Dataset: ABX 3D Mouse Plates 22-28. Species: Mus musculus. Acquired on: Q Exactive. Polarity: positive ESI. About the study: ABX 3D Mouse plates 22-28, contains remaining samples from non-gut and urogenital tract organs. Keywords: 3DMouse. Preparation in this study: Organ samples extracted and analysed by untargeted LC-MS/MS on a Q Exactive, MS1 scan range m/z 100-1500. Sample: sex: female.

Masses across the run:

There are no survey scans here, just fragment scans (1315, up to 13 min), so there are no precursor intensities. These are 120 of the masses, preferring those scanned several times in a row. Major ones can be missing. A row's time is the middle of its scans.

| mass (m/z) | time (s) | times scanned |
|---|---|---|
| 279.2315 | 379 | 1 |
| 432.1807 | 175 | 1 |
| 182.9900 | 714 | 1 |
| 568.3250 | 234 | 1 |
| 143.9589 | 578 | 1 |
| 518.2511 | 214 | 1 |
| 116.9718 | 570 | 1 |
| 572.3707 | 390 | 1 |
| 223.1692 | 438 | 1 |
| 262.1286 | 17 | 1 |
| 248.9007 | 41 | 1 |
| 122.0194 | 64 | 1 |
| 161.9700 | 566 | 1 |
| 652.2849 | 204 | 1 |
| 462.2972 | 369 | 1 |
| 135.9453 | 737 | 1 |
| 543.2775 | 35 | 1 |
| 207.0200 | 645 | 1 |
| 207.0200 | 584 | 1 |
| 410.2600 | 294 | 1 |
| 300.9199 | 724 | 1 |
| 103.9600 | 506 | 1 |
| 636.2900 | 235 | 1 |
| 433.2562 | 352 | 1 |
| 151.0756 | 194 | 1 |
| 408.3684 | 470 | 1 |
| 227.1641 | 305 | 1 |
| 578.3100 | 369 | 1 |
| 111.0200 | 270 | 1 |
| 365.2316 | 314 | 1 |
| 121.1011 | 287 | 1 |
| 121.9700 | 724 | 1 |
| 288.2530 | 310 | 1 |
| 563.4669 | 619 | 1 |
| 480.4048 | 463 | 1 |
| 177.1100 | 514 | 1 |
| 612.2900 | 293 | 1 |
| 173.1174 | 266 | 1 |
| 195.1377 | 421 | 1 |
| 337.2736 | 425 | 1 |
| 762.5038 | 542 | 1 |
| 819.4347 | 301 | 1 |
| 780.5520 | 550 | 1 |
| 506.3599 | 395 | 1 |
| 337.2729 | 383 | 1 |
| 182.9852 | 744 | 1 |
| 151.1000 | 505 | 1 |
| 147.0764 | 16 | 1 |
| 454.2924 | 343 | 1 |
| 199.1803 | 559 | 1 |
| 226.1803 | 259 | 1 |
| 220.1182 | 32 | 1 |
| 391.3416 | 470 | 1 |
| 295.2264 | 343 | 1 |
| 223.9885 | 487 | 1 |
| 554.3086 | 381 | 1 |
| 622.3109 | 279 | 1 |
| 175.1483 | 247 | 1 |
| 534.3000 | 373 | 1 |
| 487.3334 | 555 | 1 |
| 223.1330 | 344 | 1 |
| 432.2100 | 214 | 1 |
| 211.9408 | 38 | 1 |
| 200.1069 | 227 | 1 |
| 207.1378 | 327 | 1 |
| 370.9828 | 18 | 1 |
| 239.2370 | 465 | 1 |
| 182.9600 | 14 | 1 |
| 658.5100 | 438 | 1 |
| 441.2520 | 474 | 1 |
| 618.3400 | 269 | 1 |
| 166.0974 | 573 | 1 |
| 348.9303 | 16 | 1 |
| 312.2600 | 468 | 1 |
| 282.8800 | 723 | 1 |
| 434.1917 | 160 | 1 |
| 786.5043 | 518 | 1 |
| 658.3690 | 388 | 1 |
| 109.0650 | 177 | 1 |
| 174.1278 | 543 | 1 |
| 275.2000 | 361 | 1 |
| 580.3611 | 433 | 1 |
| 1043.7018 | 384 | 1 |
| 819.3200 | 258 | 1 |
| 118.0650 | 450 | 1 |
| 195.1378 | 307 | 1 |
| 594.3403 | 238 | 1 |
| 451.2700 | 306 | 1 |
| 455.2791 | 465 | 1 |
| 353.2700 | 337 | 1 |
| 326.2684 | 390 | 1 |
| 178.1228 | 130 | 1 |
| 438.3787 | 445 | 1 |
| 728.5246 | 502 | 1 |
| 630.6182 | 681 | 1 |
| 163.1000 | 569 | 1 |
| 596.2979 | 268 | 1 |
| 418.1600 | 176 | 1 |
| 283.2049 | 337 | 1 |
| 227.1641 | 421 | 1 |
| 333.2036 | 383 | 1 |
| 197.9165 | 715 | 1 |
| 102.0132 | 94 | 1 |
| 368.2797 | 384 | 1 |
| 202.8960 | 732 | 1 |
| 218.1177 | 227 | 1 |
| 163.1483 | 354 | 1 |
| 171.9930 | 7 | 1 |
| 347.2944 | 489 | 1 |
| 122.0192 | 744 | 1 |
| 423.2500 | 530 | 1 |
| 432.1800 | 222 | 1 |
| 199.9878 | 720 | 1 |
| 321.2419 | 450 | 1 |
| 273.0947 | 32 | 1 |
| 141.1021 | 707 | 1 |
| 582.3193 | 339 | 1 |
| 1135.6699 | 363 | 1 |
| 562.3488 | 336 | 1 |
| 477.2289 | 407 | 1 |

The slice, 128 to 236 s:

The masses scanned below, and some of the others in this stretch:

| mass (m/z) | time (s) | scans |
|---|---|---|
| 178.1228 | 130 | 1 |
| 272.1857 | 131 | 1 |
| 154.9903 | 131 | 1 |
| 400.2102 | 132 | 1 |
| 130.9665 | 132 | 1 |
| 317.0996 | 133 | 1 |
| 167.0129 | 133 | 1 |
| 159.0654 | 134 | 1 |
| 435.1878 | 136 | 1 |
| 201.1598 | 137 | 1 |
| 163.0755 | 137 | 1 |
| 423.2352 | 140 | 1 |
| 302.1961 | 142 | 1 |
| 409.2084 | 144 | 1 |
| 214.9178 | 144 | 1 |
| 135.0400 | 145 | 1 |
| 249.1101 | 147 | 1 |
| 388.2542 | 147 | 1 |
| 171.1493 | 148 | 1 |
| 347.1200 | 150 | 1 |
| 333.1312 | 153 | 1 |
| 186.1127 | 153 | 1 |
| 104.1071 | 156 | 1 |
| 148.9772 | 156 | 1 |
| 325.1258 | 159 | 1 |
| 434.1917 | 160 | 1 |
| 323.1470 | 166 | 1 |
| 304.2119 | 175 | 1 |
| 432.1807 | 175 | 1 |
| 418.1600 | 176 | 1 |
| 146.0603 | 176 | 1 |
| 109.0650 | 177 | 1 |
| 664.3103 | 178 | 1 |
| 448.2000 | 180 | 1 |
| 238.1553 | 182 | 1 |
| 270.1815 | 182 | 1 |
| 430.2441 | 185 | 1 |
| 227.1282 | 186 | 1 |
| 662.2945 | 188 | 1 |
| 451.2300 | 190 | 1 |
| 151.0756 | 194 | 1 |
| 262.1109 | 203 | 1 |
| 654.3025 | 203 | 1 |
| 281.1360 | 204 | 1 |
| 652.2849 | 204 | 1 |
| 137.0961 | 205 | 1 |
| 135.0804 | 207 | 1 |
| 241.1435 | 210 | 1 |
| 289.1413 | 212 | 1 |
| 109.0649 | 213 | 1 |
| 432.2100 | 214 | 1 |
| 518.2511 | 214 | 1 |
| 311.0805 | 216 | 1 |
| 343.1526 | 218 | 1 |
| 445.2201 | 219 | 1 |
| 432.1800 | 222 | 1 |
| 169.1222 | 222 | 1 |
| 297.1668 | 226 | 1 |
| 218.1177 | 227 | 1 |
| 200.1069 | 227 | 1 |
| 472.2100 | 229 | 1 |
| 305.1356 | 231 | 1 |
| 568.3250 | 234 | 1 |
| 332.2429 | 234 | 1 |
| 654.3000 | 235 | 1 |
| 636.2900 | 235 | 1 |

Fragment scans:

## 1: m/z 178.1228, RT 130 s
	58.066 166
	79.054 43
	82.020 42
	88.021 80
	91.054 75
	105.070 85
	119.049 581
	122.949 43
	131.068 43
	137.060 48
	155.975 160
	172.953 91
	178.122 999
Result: Composition C11H16NO+; not identified further.
Fragment ions:
178.122: C11H16NO+ precursor
119.049: C8H7O+
105.070: C8H9+
91.054: C7H7+
79.054: C6H7+
58.066: C3H8N+
Chance of each structure for C11H16NO [M]+:
trimethyl(phenacyl)azanium, C[N+](C)(C)CC(=O)c1ccccc1, p=0.23
(3-formylphenyl)methyl-trimethylazanium, C[N+](C)(C)Cc1cccc(C=O)c1, p=0.18
(2-formylphenyl)methyl-trimethylazanium, C[N+](C)(C)Cc1ccccc1C=O, p=0.17
(4-formylphenyl)methyl-trimethylazanium, C[N+](C)(C)Cc1ccc(C=O)cc1, p=0.04
none of these, p=0.38

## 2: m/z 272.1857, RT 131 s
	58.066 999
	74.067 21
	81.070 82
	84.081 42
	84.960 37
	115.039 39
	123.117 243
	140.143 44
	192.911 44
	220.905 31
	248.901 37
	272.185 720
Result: C14H26NO4+; most likely C14H25NO4 as [M+H]+. No structure assigned. Likely class: Fatty Acyls.
Fragment ions:
272.185: C14H26NO4+ precursor
140.143: C9H18N+
123.117: C9H15+
84.081: C5H10N+
81.070: C6H9+
58.066: C3H8N+
Chance of each structure for C14H25NO4 [M+H]+:
COC(=O)CCC(=O)OC1CC(C)(C)NC(C)(C)C1, p=0.25
CC1(C)CC(OC(=O)CCCC(=O)O)CC(C)(C)N1, p=0.23
CC(CC(=O)OC1CC(C)(C)NC(C)(C)C1)C(=O)O, p=0.04
none of these, p=0.48

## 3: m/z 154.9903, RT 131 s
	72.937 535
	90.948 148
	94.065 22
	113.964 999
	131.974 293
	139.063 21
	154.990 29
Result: Reads as inorganic or metal-containing ion.

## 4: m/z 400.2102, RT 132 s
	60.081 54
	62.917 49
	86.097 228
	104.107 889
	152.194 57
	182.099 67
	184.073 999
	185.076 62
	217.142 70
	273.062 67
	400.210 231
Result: A weak lead: LPC 8:0;O, C16H34NO8P, [M+H]+.
Fragment ions:
400.210: C16H35NO8P+ precursor
184.073: C5H15NO4P+
104.107: C5H14NO+
86.097: C5H12N+
60.081: C3H10N+

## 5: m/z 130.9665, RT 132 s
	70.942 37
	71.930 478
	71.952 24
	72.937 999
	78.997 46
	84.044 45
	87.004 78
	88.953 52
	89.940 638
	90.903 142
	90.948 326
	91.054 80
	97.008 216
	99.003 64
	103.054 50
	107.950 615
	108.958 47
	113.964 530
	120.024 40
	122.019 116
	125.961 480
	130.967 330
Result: Reads as inorganic or metal-containing ion.

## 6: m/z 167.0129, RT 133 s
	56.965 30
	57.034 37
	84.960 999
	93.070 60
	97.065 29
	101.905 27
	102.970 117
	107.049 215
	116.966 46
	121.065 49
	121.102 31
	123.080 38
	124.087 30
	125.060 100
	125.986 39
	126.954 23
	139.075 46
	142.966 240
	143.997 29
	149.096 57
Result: Likely calcium adduct ion: CaC5H7N2O2+. A better scan would help confirm this.

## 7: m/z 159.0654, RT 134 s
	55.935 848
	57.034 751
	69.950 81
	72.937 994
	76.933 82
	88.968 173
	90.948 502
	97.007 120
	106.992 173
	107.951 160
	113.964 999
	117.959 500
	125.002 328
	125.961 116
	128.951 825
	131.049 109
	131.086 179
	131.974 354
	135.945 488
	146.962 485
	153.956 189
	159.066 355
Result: Tentative composition C7H11O4+. A better scan would help confirm this. Some main peaks are unassigned, so the spectrum may be mixed.

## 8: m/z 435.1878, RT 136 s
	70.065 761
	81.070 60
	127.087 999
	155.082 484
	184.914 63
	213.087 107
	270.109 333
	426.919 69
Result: C20H27N4O7+; most likely C20H26N4O7 as [M+H]+. No structure assigned. Likely class: Polypeptides.
Fragment ions:
270.109: C11H16N3O5+
213.087: C9H13N2O4+
155.082: C7H11N2O2+
127.087: C6H11N2O+
81.070: C6H9+
70.065: C4H8N+
Chance of each structure for C20H26N4O7 [M+H]+:
NCC(=O)N1CCCC1C(=O)NC(CC(=O)O)C(=O)NC(Cc1ccccc1)C(=O)O (in silico), p=0.23
none of these, p=0.77

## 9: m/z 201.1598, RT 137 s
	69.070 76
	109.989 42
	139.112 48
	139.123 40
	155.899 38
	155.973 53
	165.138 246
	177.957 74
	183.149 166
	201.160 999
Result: C10H21N2O2+; most likely C10H20N2O2 as [M+H]+. No structure assigned.
Fragment ions:
201.160: C10H21N2O2+ precursor
183.149: C10H19N2O+
165.138: C10H17N2+
139.123: C8H15N2+
139.112: C9H15O+
69.070: C5H9+

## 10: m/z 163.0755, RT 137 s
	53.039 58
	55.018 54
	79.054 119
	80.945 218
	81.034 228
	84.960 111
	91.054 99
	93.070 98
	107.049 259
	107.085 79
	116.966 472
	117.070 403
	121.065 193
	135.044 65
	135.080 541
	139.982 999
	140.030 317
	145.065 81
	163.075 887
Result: Composition C10H11O2+; not identified further.

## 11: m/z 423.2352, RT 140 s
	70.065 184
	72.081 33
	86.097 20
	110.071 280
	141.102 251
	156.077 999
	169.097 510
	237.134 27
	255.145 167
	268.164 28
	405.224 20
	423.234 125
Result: C19H31N6O5+; most likely C19H30N6O5 as [M+H]+. No structure assigned. Likely class: Polypeptides.
Fragment ions:
423.234: C19H31N6O5+ precursor
255.145: C11H19N4O3+
169.097: C8H13N2O2+
156.077: C6H10N3O2+
141.102: C7H13N2O+
110.071: C5H8N3+
70.065: C4H8N+
Chance of each structure for C19H30N6O5 [M+H]+:
CC(NC(=O)C1CCCN1)C(=O)NC(C(=O)NC(Cc1cnc[nH]1)C(=O)O)C(C)C (in silico), p=0.13
CC(N)C(=O)N1CCCC1C(=O)NC(C(=O)NC(Cc1cnc[nH]1)C(=O)O)C(C)C (in silico), p=0.08
none of these, p=0.79

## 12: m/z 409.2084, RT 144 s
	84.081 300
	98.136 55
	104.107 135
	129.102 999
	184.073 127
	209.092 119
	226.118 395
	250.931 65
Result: Tentatively Asp-Lys-Phe, NCCCCC(NC(=O)C(N)CC(=O)O)C(=O)NC(Cc1ccccc1)C(=O)O or a related isomer (C19H28N4O6, [M+H]+). A better scan would help confirm this.
Fragment ions:
226.118: C10H16N3O3+
209.092: C10H13N2O3+
129.102: C6H13N2O+
104.107: C5H14NO+
84.081: C5H10N+

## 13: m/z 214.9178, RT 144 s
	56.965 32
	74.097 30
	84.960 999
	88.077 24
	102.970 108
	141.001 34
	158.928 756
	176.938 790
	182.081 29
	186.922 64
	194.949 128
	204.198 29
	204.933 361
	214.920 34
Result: Reads as inorganic or metal-containing ion.

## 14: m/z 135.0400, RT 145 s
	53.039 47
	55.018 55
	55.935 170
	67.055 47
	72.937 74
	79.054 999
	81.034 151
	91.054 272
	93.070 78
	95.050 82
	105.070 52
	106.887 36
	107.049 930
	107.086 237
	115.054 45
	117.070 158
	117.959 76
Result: By mass alone: 81.034 C5H5O+, 79.054 C6H7+.

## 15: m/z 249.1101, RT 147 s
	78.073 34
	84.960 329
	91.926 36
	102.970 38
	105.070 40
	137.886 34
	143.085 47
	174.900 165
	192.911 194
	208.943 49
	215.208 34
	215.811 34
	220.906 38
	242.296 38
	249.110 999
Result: Reads as inorganic or metal-containing ion.

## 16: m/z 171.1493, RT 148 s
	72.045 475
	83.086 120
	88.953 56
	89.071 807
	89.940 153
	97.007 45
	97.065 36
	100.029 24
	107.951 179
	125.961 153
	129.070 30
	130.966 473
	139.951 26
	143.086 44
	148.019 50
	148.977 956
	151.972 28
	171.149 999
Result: Tentative composition C9H19N2O+.

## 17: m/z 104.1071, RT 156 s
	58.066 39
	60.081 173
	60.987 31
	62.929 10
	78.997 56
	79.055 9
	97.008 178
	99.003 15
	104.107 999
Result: Composition C5H14NO+; not identified further.

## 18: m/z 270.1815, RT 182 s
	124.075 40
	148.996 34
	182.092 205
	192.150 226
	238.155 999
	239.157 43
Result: Tentative composition C13H24N3O3+. A better scan would help confirm this.
Fragment ions:
238.155: C12H20N3O2+
192.150: C11H18N3+
182.092: C8H12N3O2+
124.075: C7H10NO+

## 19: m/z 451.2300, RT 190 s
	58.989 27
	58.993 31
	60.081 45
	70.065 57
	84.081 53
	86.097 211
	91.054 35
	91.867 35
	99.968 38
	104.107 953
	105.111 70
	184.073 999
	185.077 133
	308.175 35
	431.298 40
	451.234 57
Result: By mass alone: 104.107 C5H14NO+, 86.097 C5H12N+, 84.081 C5H10N+, 70.065 C4H8N+. Commonly read as 104.107 (choline), though other structures fit.

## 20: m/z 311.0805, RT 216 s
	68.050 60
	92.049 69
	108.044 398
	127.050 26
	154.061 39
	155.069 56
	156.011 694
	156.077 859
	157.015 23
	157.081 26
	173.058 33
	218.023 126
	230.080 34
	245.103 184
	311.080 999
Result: Sulfadimethoxine, C12H14N4O4S, [M+H]+, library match (level 2). SMILES COc1cc(NS(=O)(=O)c2ccc(N)cc2)nc(OC)n1 Ambiguous: Sulfadoxine (COc1ncnc(NS(=O)(=O)c2ccc(N)cc2)c1OC) fits too. Class: Benzene and substituted derivatives.
Fragment ions:
311.080: C12H15N4O4S+ precursor
245.103: C12H13N4O2+
218.023: C6H8N3O4S+
156.077: C6H10N3O2+
156.011: C6H6NO2S+
154.061: C6H8N3O2+
127.050: C5H7N2O2+
108.044: C6H6NO+
92.049: C6H6N+

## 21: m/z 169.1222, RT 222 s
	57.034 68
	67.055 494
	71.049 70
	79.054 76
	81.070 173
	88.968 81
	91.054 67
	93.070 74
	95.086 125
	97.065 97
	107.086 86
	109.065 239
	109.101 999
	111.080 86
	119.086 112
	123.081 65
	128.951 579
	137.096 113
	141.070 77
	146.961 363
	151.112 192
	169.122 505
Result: Composition C10H17O2+; not identified further.
Fragment ions:
169.122: C10H17O2+ precursor
151.112: C10H15O+
137.096: C9H13O+
123.081: C8H11O+
119.086: C9H11+
111.080: C7H11O+
109.101: C8H13+
109.065: C7H9O+
107.086: C8H11+
97.065: C6H9O+
95.086: C7H11+
93.070: C7H9+
91.054: C7H7+
81.070: C6H9+
79.054: C6H7+
71.049: C4H7O+
67.055: C5H7+
57.034: C3H5O+

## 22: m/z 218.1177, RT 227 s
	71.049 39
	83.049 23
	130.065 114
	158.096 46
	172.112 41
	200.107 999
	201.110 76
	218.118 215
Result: C13H16NO2+; most likely C13H15NO2 as [M+H]+. No structure assigned.
Fragment ions:
218.118: C13H16NO2+ precursor
200.107: C13H14NO+
172.112: C12H14N+
158.096: C11H12N+
130.065: C9H8N+
Chance of each structure for C13H15NO2 [M+H]+:
4-(1H-indol-3-yl)-3-methylbutanoic acid, CC(CC(=O)O)Cc1c[nH]c2ccccc12, p=0.15
1-hydroxy-1-(1H-indol-3-yl)-3-methylbutan-2-one, CC(C)C(=O)C(O)c1c[nH]c2ccccc12, p=0.11
none of these, p=0.74

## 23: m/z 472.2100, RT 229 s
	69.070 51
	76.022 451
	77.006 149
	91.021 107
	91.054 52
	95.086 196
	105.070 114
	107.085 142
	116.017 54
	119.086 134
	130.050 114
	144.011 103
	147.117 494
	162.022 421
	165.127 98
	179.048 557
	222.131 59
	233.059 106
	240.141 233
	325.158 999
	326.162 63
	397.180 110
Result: C21H34N3O7S+; most likely C21H33N3O7S as [M+H]+. No structure assigned. Likely class: Carboxylic acids and derivatives.
Fragment ions:
397.180: C19H29N2O5S+
325.158: C16H25N2O3S+
240.141: C13H22NOS+
222.131: C13H20NS+
165.127: C11H17O+
162.022: C5H8NO3S+
147.117: C11H15+
144.011: C5H6NO2S+
130.050: C5H8NO3+
119.086: C9H11+
116.017: C4H6NOS+
107.085: C8H11+
105.070: C8H9+
95.086: C7H11+
91.054: C7H7+
91.021: C3H7OS+
77.006: C2H5OS+
76.022: C2H6NS+
69.070: C5H9+

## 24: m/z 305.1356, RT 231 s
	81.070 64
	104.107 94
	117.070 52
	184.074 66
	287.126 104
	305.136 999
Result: Level 4: C13H16N6O3 | [M+H]+.
Fragment ions:
305.136: C13H17N6O3+ precursor
287.126: C13H15N6O2+
117.070: C9H9+
81.070: C6H9+

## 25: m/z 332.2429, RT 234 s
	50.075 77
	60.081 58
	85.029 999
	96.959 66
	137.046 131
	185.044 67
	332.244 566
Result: [M+H]+ of CAR 10:0;O, C17H33NO5 (rule-based lipid annotation). Only the carbons, unsaturation and extra oxygens of the chain are known.
Fragment ions:
332.244: C17H34NO5+ precursor
137.046: C7H7NO2+•
85.029: C4H5O2+
60.081: C3H10N+

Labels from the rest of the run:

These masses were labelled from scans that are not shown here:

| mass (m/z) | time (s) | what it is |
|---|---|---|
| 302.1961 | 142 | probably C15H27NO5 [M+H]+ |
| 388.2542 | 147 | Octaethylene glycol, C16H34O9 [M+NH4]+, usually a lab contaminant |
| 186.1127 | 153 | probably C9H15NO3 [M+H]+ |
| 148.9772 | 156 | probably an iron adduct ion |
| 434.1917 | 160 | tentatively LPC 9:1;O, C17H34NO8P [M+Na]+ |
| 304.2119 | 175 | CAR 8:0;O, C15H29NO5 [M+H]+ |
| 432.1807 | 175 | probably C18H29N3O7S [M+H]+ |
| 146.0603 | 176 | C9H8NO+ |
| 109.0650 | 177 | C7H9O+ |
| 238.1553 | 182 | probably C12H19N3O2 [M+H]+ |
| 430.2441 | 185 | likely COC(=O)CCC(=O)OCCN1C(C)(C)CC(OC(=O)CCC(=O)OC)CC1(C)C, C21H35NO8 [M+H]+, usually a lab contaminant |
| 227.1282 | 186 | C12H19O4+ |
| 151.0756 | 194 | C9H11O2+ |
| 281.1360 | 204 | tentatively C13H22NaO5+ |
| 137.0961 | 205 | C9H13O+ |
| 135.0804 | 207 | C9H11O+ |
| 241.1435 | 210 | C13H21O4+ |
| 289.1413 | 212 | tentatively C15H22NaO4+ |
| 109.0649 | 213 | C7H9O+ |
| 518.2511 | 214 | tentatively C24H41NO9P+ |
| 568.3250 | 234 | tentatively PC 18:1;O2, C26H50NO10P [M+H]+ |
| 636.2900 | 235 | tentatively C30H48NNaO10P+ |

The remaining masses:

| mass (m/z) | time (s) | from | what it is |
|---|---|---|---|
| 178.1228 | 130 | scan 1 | C11H16NO+ |
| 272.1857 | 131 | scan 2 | probably C14H25NO4 [M+H]+ |
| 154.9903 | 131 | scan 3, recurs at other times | probably an inorganic or metal-containing ion (perhaps background, or a peak's tail) |
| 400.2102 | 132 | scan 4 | tentatively LPC 8:0;O, C16H34NO8P [M+H]+ |
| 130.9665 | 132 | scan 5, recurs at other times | probably an inorganic or metal-containing ion (perhaps background, or a peak's tail) |
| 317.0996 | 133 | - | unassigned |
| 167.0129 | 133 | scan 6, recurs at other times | probably a calcium adduct ion (perhaps background, or a peak's tail) |
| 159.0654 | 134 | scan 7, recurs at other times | tentatively C7H11O4+ (the spectrum may be mixed) (perhaps background, or a peak's tail) |
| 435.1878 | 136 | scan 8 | probably C20H26N4O7 [M+H]+ |
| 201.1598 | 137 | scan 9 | probably C10H20N2O2 [M+H]+ |
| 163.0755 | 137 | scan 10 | probably C10H11O2+ |
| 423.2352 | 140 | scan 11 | probably C19H30N6O5 [M+H]+ |
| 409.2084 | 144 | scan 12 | tentatively Asp-Lys-Phe or an isomer, C19H28N4O6 [M+H]+ |
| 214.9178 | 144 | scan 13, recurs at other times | probably an inorganic or metal-containing ion (perhaps background, or a peak's tail) |
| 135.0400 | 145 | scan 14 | unassigned |
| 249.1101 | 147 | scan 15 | probably an inorganic or metal-containing ion |
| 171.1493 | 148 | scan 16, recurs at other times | tentatively C9H19N2O+ (perhaps background, or a peak's tail) |
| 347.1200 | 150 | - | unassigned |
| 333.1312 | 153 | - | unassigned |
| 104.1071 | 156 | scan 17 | probably C5H14NO+ |
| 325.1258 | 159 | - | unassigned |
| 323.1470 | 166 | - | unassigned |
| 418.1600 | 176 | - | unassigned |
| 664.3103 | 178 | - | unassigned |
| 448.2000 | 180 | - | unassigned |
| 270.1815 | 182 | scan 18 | tentatively C13H24N3O3+ |
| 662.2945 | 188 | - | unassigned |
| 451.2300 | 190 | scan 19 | unassigned |
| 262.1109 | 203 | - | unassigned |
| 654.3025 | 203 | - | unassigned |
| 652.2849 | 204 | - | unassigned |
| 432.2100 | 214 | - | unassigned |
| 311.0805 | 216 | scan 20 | putatively Sulfadimethoxine or an isomer, C12H14N4O4S [M+H]+, often an added standard |
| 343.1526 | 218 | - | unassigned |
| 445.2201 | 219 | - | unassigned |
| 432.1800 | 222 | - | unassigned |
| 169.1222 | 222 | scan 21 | C10H17O2+ |
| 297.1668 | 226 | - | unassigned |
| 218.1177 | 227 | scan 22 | probably C13H15NO2 [M+H]+ |
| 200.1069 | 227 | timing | probably [M+H-H2O]+ of the molecule that gives 218.1177 (C13H15NO2) |
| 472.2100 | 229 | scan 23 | probably C21H33N3O7S [M+H]+ |
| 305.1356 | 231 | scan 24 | probably C13H16N6O3 [M+H]+ |
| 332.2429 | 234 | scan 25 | CAR 10:0;O, C17H33NO5 [M+H]+ |
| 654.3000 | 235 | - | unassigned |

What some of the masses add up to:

- At 227 s, 2 masses probably come from one molecule, C13H15NO2: 218.1177 [M+H]+ and 200.1069 [M+H-H2O]+.